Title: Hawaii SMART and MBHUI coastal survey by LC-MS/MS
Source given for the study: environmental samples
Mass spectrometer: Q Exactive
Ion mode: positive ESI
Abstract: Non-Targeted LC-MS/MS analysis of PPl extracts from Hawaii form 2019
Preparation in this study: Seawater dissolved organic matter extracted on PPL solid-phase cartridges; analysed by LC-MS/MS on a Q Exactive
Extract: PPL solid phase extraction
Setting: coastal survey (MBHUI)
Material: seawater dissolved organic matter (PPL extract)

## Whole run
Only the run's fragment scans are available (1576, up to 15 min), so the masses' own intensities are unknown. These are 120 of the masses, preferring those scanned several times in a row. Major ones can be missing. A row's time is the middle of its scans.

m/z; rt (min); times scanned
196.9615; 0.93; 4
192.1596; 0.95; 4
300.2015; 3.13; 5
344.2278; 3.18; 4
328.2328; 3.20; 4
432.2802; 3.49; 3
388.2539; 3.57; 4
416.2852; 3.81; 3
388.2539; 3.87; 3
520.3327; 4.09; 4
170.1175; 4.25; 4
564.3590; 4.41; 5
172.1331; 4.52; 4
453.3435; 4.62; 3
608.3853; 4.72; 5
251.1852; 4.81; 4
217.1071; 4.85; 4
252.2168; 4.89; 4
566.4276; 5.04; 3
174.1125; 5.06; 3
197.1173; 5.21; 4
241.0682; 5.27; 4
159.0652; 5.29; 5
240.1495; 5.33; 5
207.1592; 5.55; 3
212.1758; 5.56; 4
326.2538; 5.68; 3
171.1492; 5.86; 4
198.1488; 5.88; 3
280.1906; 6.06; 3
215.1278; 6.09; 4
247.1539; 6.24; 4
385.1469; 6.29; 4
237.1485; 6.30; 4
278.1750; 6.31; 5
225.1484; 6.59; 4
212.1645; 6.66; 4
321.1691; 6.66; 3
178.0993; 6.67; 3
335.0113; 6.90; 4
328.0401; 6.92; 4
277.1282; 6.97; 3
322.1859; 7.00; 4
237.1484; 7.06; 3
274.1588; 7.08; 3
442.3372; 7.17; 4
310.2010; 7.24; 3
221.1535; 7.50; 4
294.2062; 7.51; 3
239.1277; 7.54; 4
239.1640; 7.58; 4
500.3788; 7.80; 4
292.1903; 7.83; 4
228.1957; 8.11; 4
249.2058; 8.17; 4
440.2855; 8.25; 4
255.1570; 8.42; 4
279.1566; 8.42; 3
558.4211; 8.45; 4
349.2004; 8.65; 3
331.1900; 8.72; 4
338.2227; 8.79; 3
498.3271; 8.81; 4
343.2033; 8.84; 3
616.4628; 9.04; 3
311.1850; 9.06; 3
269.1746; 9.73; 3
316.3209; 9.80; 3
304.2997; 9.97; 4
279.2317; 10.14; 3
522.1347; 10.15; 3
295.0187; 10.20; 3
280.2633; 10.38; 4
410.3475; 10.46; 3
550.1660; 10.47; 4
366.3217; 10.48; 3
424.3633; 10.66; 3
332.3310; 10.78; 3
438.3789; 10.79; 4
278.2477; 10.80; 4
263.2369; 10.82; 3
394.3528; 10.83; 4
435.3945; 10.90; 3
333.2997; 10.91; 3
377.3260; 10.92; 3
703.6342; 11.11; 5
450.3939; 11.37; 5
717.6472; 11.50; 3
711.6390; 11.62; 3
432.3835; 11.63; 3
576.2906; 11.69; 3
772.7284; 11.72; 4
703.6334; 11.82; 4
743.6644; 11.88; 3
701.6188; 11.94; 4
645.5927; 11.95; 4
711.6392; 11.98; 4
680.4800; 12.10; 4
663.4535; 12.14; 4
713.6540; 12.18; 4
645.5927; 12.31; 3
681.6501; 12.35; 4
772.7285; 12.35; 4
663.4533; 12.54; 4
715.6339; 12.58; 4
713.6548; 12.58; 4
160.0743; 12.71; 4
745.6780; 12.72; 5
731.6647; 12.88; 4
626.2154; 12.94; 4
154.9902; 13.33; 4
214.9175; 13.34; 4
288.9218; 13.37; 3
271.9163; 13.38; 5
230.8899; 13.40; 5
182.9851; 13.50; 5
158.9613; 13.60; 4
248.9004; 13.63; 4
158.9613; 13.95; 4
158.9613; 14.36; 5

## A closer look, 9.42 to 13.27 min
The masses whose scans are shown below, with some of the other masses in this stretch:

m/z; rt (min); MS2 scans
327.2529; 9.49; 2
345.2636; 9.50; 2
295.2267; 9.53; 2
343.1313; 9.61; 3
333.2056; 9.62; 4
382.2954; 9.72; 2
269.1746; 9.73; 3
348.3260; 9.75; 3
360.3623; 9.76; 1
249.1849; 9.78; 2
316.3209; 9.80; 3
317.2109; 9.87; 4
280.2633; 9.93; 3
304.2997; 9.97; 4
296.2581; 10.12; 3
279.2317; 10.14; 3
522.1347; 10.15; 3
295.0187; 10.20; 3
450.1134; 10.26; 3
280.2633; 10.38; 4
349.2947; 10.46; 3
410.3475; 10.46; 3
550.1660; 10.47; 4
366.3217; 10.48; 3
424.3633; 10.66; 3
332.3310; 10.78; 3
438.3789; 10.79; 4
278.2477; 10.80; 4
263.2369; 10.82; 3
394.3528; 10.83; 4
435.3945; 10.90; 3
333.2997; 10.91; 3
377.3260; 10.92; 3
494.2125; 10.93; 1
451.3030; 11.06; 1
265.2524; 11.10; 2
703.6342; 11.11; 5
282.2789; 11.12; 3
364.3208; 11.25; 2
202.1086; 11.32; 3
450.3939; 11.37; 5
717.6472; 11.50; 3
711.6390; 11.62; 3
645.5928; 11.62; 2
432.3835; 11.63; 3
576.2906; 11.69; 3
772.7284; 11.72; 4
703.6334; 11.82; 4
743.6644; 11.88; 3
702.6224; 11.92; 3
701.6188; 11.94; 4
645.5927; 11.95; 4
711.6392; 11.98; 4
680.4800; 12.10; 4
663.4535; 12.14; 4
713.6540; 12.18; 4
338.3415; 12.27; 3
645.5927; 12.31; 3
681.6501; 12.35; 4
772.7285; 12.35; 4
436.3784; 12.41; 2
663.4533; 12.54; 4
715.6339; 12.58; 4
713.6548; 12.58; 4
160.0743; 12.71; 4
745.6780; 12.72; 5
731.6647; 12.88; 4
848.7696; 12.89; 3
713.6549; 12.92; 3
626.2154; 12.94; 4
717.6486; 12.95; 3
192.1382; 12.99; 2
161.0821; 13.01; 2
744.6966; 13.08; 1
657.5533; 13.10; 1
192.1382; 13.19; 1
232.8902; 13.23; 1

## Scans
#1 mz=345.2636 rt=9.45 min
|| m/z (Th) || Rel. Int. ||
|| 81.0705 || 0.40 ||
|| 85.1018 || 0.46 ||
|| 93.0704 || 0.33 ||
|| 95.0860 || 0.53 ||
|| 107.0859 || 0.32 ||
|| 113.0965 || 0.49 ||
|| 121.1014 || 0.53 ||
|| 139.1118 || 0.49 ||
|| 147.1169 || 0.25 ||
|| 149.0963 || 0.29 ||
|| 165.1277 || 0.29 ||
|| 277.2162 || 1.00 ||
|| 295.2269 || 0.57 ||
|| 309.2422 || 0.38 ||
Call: A weak lead: FA 18:1;O3 methyl ester, C19H36O5, [M+H]+.
Peak assignments:
m/z 81.0705 C6H9+
m/z 85.1018 C6H13+
m/z 93.0704 C7H9+
m/z 95.0860 C7H11+
m/z 107.0859 C8H11+
m/z 113.0965 C7H13O+
m/z 139.1118 C9H15O+
m/z 147.1169 C11H15+
m/z 149.0963 C10H13O+
m/z 165.1277 C11H17O+
m/z 277.2162 C18H29O2+
m/z 295.2269 C18H31O3+

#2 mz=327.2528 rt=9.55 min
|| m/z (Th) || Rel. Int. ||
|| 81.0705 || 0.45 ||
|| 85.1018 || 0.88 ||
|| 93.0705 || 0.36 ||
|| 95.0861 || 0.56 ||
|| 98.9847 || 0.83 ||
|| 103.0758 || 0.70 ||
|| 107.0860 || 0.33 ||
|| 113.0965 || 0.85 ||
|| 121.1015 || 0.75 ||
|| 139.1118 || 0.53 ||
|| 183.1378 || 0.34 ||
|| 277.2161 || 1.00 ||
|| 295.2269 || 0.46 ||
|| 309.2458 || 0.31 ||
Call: Comes out with scan 1, and the two masses fit one molecule, C19H36O5, as [M+H]+ there and [M+H-H2O]+ here. That would make the ion C19H35O4+.
Peak assignments:
m/z 81.0705 C6H9+
m/z 85.1018 C6H13+
m/z 93.0705 C7H9+
m/z 95.0861 C7H11+
m/z 103.0758 C5H11O2+
m/z 107.0860 C8H11+
m/z 113.0965 C7H13O+
m/z 139.1118 C9H15O+
m/z 183.1378 C11H19O2+
m/z 277.2161 C18H29O2+
m/z 295.2269 C18H31O3+

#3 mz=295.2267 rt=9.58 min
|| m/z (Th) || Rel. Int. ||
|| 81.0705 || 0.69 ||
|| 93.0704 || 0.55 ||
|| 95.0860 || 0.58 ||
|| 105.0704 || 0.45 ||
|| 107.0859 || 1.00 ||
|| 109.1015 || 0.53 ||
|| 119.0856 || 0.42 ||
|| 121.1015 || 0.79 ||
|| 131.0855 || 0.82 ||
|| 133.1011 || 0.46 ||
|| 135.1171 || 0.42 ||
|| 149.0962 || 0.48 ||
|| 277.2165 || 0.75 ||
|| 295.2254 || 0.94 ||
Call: Tentative: FA 18:3;O (C18H30O3, [M+H]+).
Peak assignments:
m/z 81.0705 C6H9+
m/z 93.0704 C7H9+
m/z 95.0860 C7H11+
m/z 105.0704 C8H9+
m/z 107.0859 C8H11+
m/z 109.1015 C8H13+
m/z 119.0856 C9H11+
m/z 131.0855 C10H11+
m/z 133.1011 C10H13+
m/z 135.1171 C10H15+
m/z 277.2165 C18H29O2+
m/z 295.2254 C18H31O3+ (precursor)

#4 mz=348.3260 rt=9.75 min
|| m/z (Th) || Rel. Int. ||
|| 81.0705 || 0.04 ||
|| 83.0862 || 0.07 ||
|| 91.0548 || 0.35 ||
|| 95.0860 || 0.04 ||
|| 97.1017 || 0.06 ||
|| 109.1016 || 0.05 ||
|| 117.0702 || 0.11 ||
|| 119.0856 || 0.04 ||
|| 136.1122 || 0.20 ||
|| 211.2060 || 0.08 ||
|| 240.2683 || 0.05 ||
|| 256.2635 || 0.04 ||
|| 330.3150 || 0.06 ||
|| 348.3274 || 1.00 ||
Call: Ion formula C23H42NO+; adduct and structure open.
Peak assignments:
m/z 81.0705 C6H9+
m/z 83.0862 C6H11+
m/z 91.0548 C7H7+
m/z 95.0860 C7H11+
m/z 97.1017 C7H13+
m/z 109.1016 C8H13+
m/z 117.0702 C9H9+
m/z 119.0856 C9H11+
m/z 136.1122 C9H14N+
m/z 211.2060 C14H27O+
m/z 256.2635 C16H34NO+
m/z 348.3274 C23H42NO+ (precursor)

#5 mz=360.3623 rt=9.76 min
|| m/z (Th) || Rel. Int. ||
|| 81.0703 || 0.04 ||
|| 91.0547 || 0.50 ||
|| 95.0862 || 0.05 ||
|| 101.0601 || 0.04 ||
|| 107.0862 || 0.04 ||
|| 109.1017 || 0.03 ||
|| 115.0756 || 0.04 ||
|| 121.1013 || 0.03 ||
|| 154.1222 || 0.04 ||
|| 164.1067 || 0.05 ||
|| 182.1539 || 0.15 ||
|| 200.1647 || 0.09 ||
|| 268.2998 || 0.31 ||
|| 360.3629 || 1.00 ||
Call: [M]+ of C25H46N; a weak lead is Cetalkonium, CCCCCCCCCCCCCCCC[N+](C)(C)Cc1ccccc1 or something close to it.
Peak assignments:
m/z 81.0703 C6H9+
m/z 91.0547 C7H7+
m/z 95.0862 C7H11+
m/z 107.0862 C8H11+
m/z 109.1017 C8H13+
m/z 268.2998 C18H38N+
m/z 360.3629 C25H46N+ (precursor)

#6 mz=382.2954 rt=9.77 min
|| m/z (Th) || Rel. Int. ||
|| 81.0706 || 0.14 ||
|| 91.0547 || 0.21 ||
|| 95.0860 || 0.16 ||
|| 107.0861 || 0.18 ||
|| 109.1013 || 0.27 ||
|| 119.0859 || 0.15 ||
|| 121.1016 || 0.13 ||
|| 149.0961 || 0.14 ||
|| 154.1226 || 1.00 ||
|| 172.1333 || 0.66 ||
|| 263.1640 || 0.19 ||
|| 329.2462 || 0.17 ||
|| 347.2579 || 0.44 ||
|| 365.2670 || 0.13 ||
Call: Ion formula C22H40NO4+; adduct and structure open.
Peak assignments:
m/z 81.0706 C6H9+
m/z 91.0547 C7H7+
m/z 95.0860 C7H11+
m/z 107.0861 C8H11+
m/z 109.1013 C8H13+
m/z 119.0859 C9H11+
m/z 149.0961 C10H13O+
m/z 154.1226 C9H16NO+
m/z 172.1333 C9H18NO2+
m/z 347.2579 C22H35O3+

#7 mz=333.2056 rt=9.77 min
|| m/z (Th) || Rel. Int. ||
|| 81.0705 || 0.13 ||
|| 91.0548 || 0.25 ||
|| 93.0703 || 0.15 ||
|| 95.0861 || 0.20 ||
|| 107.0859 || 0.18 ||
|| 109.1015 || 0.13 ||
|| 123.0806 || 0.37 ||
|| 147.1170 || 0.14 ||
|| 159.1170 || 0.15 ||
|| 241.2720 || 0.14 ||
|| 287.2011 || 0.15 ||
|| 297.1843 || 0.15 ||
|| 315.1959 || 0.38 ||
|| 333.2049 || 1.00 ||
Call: Level 3: related to the [M+H-2H2O]+ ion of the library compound, CC1CCC2(CO)C(C(=O)O)=CCCC2C1(C)CCC(CO)CCO, with +O -H2 (+13.9793 Da). Ion formula C20H29O4+. Treat the relationship as a lead only.
Peak assignments:
m/z 81.0705 C6H9+
m/z 91.0548 C7H7+
m/z 93.0703 C7H9+
m/z 95.0861 C7H11+
m/z 107.0859 C8H11+
m/z 109.1015 C8H13+
m/z 123.0806 C8H11O+
m/z 147.1170 C11H15+
m/z 159.1170 C12H15+
m/z 287.2011 C19H27O2+
m/z 315.1959 C20H27O3+
m/z 333.2049 C20H29O4+ (precursor)

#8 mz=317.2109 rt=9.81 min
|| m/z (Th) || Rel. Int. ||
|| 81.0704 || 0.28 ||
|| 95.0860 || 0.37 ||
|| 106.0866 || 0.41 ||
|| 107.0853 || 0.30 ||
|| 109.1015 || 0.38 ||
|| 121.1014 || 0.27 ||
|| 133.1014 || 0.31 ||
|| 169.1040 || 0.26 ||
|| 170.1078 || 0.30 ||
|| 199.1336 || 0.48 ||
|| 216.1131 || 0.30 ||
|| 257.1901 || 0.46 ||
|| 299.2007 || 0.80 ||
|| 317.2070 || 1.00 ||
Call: Ion formula C20H29O3+; adduct and structure open.
Peak assignments:
m/z 81.0704 C6H9+
m/z 95.0860 C7H11+
m/z 107.0853 C8H11+
m/z 109.1015 C8H13+
m/z 133.1014 C10H13+
m/z 199.1336 C11H19O3+
m/z 257.1901 C18H25O+
m/z 299.2007 C20H27O2+

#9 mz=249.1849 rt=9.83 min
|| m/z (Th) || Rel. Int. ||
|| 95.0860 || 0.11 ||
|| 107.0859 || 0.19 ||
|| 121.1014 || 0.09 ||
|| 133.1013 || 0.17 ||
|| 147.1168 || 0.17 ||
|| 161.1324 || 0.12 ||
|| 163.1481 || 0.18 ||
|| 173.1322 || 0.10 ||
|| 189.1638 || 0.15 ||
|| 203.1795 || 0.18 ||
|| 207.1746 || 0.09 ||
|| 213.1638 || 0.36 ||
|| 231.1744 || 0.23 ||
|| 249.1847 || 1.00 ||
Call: Ion formula C16H25O2+; adduct and structure open.
Peak assignments:
m/z 95.0860 C7H11+
m/z 107.0859 C8H11+
m/z 133.1013 C10H13+
m/z 147.1168 C11H15+
m/z 161.1324 C12H17+
m/z 163.1481 C12H19+
m/z 173.1322 C13H17+
m/z 189.1638 C14H21+
m/z 203.1795 C15H23+
m/z 207.1746 C14H23O+
m/z 213.1638 C16H21+
m/z 231.1744 C16H23O+
m/z 249.1847 C16H25O2+ (precursor)

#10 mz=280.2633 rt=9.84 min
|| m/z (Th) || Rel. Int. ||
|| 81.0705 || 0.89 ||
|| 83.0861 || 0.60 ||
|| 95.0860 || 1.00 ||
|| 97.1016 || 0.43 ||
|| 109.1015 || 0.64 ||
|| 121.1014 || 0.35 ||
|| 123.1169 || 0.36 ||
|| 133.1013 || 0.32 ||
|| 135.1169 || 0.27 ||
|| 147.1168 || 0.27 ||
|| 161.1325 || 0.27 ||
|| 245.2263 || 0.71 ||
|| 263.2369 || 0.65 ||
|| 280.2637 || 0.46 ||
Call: Ion formula C18H34NO+; adduct and structure open.
Peak assignments:
m/z 81.0705 C6H9+
m/z 83.0861 C6H11+
m/z 95.0860 C7H11+
m/z 97.1016 C7H13+
m/z 109.1015 C8H13+
m/z 123.1169 C9H15+
m/z 133.1013 C10H13+
m/z 135.1169 C10H15+
m/z 147.1168 C11H15+
m/z 245.2263 C18H29+
m/z 263.2369 C18H31O+
m/z 280.2637 C18H34NO+ (precursor)

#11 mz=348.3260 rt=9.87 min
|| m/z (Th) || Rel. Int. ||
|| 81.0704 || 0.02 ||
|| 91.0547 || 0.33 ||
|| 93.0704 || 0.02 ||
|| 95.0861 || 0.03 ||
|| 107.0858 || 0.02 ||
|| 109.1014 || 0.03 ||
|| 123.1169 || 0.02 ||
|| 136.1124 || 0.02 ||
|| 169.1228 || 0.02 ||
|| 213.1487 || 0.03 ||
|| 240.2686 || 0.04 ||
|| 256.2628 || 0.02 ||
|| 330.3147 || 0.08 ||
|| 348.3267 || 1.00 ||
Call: Ion formula C23H42NO+; adduct and structure open.
Peak assignments:
m/z 81.0704 C6H9+
m/z 91.0547 C7H7+
m/z 93.0704 C7H9+
m/z 95.0861 C7H11+
m/z 107.0858 C8H11+
m/z 109.1014 C8H13+
m/z 123.1169 C9H15+
m/z 136.1124 C9H14N+
m/z 240.2686 C16H34N+
m/z 348.3267 C23H42NO+ (precursor)

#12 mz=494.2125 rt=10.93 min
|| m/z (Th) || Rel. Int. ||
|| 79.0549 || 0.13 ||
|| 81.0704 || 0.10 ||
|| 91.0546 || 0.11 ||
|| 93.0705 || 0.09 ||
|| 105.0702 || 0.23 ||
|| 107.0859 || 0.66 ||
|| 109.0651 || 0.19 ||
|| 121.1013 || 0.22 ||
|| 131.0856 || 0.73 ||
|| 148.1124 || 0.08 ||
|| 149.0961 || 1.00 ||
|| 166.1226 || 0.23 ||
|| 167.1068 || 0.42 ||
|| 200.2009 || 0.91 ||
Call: Small ions: 148.1124 C10H14N+, 131.0856 C10H11+, 109.0651 C7H9O+, 107.0859 C8H11+, 105.0702 C8H9+, 93.0705 C7H9+, 91.0546 C7H7+, 81.0704 C6H9+, 79.0549 C6H7+. Formula candidates: C23H32N3O9+ 0.29.

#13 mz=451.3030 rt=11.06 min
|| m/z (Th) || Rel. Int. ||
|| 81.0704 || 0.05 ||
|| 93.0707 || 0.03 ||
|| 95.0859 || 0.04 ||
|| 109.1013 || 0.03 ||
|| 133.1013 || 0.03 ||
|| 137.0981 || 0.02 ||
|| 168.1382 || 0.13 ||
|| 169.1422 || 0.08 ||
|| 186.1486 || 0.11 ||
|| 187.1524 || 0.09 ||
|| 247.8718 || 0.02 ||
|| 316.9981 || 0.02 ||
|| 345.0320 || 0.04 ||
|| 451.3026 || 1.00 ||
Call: Tentative composition C24H44NaO6+.

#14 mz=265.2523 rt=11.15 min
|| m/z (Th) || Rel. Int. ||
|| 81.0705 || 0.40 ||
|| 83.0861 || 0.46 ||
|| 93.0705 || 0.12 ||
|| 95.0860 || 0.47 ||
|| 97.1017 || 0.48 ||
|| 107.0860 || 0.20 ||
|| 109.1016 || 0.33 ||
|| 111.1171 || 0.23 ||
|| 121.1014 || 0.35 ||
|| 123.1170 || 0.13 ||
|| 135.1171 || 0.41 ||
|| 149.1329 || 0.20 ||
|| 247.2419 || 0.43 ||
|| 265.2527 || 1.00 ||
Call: Ion formula C18H33O+; adduct and structure open.
Peak assignments:
m/z 81.0705 C6H9+
m/z 83.0861 C6H11+
m/z 93.0705 C7H9+
m/z 95.0860 C7H11+
m/z 97.1017 C7H13+
m/z 107.0860 C8H11+
m/z 109.1016 C8H13+
m/z 111.1171 C8H15+
m/z 123.1170 C9H15+
m/z 135.1171 C10H15+
m/z 149.1329 C11H17+
m/z 247.2419 C18H31+
m/z 265.2527 C18H33O+ (precursor)

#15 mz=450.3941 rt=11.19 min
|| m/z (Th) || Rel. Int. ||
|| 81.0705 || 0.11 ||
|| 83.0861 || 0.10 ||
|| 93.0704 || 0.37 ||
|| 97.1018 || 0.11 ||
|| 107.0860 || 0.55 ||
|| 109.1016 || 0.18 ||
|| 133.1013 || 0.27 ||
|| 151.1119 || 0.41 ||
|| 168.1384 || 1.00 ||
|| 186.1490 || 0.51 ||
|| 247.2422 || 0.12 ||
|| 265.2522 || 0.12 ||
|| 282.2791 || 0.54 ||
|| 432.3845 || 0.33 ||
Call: Ion C28H52NO3+, likely [M+H]+ of C28H51NO3; structure open.
Peak assignments:
m/z 81.0705 C6H9+
m/z 83.0861 C6H11+
m/z 93.0704 C7H9+
m/z 97.1018 C7H13+
m/z 107.0860 C8H11+
m/z 109.1016 C8H13+
m/z 133.1013 C10H13+
m/z 151.1119 C10H15O+
m/z 168.1384 C10H18NO+
m/z 186.1490 C10H20NO2+
m/z 247.2422 C18H31+
m/z 282.2791 C18H36NO+
m/z 432.3845 C28H50NO2+

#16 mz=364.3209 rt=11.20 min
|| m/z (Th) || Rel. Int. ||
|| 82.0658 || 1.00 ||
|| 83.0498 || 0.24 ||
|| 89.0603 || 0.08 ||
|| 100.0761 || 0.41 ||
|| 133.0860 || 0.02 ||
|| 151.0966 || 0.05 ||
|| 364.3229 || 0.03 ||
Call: Ion formula C23H42NO2+; adduct and structure open.
Peak assignments:
m/z 82.0658 C5H8N+
m/z 83.0498 C5H7O+
m/z 100.0761 C5H10NO+
m/z 364.3229 C23H42NO2+ (precursor)

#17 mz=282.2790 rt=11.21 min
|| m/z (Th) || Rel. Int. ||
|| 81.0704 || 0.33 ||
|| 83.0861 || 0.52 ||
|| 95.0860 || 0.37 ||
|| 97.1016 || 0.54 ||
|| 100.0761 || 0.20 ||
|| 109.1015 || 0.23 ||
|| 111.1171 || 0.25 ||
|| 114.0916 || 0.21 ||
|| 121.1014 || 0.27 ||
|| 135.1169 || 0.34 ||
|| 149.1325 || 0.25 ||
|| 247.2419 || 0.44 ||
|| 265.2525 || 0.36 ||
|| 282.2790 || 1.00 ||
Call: Ion formula C18H36NO+; adduct and structure open.
Peak assignments:
m/z 81.0704 C6H9+
m/z 83.0861 C6H11+
m/z 95.0860 C7H11+
m/z 97.1016 C7H13+
m/z 100.0761 C5H10NO+
m/z 109.1015 C8H13+
m/z 111.1171 C8H15+
m/z 114.0916 C6H12NO+
m/z 135.1169 C10H15+
m/z 149.1325 C11H17+
m/z 247.2419 C18H31+
m/z 265.2525 C18H33O+
m/z 282.2790 C18H36NO+ (precursor)

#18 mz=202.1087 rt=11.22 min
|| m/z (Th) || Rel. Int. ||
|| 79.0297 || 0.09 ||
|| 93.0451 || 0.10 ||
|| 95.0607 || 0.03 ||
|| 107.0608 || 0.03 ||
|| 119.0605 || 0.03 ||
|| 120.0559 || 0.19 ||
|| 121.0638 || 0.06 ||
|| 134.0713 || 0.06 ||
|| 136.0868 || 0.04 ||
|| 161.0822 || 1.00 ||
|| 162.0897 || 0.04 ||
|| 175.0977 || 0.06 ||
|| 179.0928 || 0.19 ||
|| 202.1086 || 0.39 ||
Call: Ion formula C10H12N5+; adduct and structure open.
Peak assignments:
m/z 79.0297 C4H3N2+
m/z 93.0451 C5H5N2+
m/z 120.0559 C6H6N3+
m/z 134.0713 C7H8N3+
m/z 161.0822 C8H9N4+
m/z 175.0977 C9H11N4+
m/z 202.1086 C10H12N5+ (precursor)

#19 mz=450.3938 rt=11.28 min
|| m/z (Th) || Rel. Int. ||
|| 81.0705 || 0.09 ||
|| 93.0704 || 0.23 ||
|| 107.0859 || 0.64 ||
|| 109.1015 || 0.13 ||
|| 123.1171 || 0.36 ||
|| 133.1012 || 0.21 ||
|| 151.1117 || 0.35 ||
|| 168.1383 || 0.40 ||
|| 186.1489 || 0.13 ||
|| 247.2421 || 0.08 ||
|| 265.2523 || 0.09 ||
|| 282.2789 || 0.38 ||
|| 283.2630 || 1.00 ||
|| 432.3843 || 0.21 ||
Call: Ion formula C28H52NO3+; adduct and structure open.
Peak assignments:
m/z 81.0705 C6H9+
m/z 93.0704 C7H9+
m/z 107.0859 C8H11+
m/z 109.1015 C8H13+
m/z 123.1171 C9H15+
m/z 133.1012 C10H13+
m/z 151.1117 C10H15O+
m/z 168.1383 C10H18NO+
m/z 186.1489 C10H20NO2+
m/z 247.2421 C18H31+
m/z 432.3843 C28H50NO2+

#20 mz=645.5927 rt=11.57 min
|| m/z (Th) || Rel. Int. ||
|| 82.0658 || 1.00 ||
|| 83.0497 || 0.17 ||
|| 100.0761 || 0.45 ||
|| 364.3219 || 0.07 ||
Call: Tentative composition C41H77N2O3+.
Peak assignments:
m/z 82.0658 C5H8N+
m/z 83.0497 C5H7O+
m/z 100.0761 C5H10NO+
m/z 364.3219 C23H42NO2+
Ranked candidates for C41H76N2O3 [M+H]+:
CCCCCCCCC=CCCCCCCCC(=O)NC(CCC(C)=O)NC(=O)CCCCCCCC=CCCCCCCCC (in silico): 0.14
none of these: 0.86

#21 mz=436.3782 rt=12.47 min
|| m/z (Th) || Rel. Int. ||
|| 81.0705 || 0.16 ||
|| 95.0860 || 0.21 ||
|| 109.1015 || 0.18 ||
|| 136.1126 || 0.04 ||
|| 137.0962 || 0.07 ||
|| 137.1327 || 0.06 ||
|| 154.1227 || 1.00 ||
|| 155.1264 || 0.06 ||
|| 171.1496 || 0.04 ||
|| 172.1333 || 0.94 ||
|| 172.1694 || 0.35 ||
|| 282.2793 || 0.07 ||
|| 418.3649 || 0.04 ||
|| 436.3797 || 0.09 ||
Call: Ion C27H50NO3+, likely [M+H]+ of C27H49NO3; structure open.
Peak assignments:
m/z 81.0705 C6H9+
m/z 95.0860 C7H11+
m/z 109.1015 C8H13+
m/z 136.1126 C9H14N+
m/z 137.0962 C9H13O+
m/z 137.1327 C10H17+
m/z 154.1227 C9H16NO+
m/z 172.1333 C9H18NO2+
m/z 172.1694 C10H22NO+
m/z 282.2793 C18H36NO+
m/z 436.3797 C27H50NO3+ (precursor)

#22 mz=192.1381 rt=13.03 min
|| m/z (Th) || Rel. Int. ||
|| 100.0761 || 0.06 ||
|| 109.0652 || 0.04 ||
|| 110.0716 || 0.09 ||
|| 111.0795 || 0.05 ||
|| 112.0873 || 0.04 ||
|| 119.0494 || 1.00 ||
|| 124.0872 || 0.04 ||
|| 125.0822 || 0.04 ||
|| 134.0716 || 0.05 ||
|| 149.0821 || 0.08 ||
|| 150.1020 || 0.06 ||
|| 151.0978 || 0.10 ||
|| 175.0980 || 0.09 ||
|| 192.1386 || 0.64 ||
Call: Ion formula C12H18NO+; adduct and structure open.
Peak assignments:
m/z 100.0761 C5H10NO+
m/z 109.0652 C7H9O+
m/z 119.0494 C8H7O+
m/z 192.1386 C12H18NO+ (precursor)

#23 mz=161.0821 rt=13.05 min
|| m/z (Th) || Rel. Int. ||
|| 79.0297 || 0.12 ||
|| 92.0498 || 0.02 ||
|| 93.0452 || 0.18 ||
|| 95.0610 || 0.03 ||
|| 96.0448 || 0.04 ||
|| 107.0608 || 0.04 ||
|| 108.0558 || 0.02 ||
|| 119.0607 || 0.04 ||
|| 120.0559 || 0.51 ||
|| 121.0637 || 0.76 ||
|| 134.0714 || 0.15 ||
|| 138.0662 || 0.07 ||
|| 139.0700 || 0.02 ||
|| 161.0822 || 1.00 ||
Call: Ion formula C8H9N4+; adduct and structure open.
Peak assignments:
m/z 79.0297 C4H3N2+
m/z 93.0452 C5H5N2+
m/z 107.0608 C6H7N2+
m/z 119.0607 C7H7N2+
m/z 120.0559 C6H6N3+
m/z 121.0637 C6H7N3+•
m/z 134.0714 C7H8N3+
m/z 161.0822 C8H9N4+ (precursor)

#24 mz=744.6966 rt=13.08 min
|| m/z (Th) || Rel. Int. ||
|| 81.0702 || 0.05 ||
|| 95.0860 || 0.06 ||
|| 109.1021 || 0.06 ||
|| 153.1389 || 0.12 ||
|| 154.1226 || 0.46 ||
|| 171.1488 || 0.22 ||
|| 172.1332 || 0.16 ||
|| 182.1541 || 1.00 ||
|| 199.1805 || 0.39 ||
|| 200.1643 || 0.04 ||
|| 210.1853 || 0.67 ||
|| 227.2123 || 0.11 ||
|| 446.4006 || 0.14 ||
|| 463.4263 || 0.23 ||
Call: Small ions: 153.1389 C9H17N2+, 109.1021 C8H13+, 95.0860 C7H11+, 81.0702 C6H9+. Formula candidates: C47H90N3O3+ 0.43.

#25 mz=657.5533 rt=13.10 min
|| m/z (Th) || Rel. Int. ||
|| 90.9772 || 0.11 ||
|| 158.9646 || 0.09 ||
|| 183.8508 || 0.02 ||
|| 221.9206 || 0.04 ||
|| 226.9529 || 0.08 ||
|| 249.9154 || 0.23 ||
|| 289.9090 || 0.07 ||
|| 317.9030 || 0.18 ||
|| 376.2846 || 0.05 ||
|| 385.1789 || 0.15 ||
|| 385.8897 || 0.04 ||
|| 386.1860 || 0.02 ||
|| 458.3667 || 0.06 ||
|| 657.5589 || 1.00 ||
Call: Likely inorganic or metal-containing ion.

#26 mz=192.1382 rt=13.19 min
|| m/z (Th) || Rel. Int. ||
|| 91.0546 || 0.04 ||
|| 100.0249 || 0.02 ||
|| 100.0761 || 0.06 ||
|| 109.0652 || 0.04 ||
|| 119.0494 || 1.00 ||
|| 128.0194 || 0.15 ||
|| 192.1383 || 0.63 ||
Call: Ion formula C12H18NO+; adduct and structure open.
Peak assignments:
m/z 100.0761 C5H10NO+
m/z 119.0494 C8H7O+
m/z 192.1383 C12H18NO+ (precursor)

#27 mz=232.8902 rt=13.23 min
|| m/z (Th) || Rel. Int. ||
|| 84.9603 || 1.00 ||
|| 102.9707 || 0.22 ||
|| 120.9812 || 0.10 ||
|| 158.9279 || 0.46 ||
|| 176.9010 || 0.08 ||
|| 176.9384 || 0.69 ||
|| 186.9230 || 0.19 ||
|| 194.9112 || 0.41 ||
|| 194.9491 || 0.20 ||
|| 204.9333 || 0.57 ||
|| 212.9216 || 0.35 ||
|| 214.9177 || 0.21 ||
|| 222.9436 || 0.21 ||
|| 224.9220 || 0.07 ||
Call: Likely inorganic or metal-containing ion.

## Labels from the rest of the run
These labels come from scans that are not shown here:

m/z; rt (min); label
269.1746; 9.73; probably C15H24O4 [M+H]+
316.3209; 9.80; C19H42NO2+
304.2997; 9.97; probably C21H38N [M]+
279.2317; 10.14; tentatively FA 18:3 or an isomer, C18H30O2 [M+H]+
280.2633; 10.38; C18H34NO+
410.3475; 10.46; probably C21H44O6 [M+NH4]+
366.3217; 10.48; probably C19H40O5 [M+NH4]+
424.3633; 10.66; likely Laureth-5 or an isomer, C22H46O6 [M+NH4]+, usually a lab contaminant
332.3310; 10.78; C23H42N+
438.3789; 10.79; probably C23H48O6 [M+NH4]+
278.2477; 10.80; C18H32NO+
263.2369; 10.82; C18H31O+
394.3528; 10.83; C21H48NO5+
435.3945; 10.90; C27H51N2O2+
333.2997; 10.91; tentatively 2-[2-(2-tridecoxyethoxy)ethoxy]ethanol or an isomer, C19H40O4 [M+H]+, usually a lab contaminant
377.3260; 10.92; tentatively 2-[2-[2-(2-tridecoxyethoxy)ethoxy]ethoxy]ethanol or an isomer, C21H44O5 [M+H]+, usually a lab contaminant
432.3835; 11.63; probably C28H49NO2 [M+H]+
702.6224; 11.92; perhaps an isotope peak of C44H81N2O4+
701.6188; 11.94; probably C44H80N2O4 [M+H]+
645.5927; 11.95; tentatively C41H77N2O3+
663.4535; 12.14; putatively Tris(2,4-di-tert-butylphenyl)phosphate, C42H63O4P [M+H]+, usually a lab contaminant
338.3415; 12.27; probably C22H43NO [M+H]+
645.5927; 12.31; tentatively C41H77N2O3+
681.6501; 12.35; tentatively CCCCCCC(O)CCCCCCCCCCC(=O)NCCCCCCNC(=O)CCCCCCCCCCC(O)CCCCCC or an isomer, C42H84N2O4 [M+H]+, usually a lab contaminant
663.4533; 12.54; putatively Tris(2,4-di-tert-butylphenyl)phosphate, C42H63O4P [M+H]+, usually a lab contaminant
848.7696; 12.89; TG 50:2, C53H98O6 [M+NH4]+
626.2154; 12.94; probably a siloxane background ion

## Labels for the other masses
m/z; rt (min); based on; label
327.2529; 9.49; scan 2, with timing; probably [M+H-H2O]+ of the molecule that gives 345.2636 (tentatively FA 18:1;O3 methyl ester)
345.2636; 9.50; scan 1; tentatively FA 18:1;O3 methyl ester, C19H36O5 [M+H]+
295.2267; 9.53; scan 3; tentatively FA 18:3;O or an isomer, C18H30O3 [M+H]+
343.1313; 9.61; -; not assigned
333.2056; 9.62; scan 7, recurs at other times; C20H29O4+ (perhaps background, or a peak's tail)
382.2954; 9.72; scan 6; C22H40NO4+
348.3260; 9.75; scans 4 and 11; C23H42NO+
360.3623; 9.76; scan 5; tentatively Cetalkonium or an isomer, C25H46N [M]+, usually a lab contaminant
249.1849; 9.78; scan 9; C16H25O2+
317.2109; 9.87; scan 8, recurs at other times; C20H29O3+ (perhaps background, or a peak's tail)
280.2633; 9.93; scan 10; C18H34NO+
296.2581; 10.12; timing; probably [M+NH4]+ of the molecule that gives 279.2317 (tentatively FA 18:3 or an isomer)
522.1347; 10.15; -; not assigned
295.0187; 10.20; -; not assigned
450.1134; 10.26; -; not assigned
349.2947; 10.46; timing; probably [M+H]+ of the molecule that gives 366.3217 (C19H40O5)
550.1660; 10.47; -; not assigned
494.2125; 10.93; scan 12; not assigned
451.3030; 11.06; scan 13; tentatively C24H44NaO6+
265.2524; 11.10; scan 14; C18H33O+
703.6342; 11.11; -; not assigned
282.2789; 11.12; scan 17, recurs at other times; C18H36NO+ (perhaps background, or a peak's tail)
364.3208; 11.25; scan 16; C23H42NO2+
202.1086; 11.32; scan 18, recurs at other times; C10H12N5+ (perhaps background, or a peak's tail)
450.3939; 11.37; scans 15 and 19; probably C28H51NO3 [M+H]+
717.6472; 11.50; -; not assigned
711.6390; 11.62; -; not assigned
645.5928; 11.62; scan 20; tentatively C41H77N2O3+
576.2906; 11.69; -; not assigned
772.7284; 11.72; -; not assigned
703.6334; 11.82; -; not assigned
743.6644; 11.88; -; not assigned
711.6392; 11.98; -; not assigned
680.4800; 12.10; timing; probably [M+NH4]+ of the molecule that gives 663.4535 (putatively Tris(2,4-di-tert-butylphenyl)phosphate), usually a lab contaminant
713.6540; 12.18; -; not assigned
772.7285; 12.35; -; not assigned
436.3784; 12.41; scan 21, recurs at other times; probably C27H49NO3 [M+H]+ (perhaps background, or a peak's tail)
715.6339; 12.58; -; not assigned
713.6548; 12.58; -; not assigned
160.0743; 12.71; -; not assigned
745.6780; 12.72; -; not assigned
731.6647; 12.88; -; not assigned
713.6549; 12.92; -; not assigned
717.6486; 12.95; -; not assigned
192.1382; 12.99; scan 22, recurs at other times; C12H18NO+ (perhaps background, or a peak's tail)
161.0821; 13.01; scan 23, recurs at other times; C8H9N4+ (perhaps background, or a peak's tail)
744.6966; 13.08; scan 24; not assigned
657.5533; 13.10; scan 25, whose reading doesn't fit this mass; not assigned
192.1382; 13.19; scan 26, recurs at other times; C12H18NO+ (perhaps background, or a peak's tail)
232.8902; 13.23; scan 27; probably an inorganic or metal-containing ion

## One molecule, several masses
- At 9.50 min, 2 masses probably come from one molecule, tentatively FA 18:1;O3 methyl ester (C19H36O5): 345.2636 [M+H]+ and 327.2529 [M+H-H2O]+.
- At 10.14 min, 2 masses probably come from one molecule, tentatively FA 18:3 or an isomer (C18H30O2): 279.2317 [M+H]+ and 296.2581 [M+NH4]+.
- At 10.48 min, 2 masses probably come from one molecule, C19H40O5: 366.3217 [M+NH4]+ and 349.2947 [M+H]+.
- At 12.14 min, 2 masses probably come from one molecule, putatively Tris(2,4-di-tert-butylphenyl)phosphate (C42H63O4P), usually a lab contaminant: 663.4535 [M+H]+ and 680.4800 [M+NH4]+.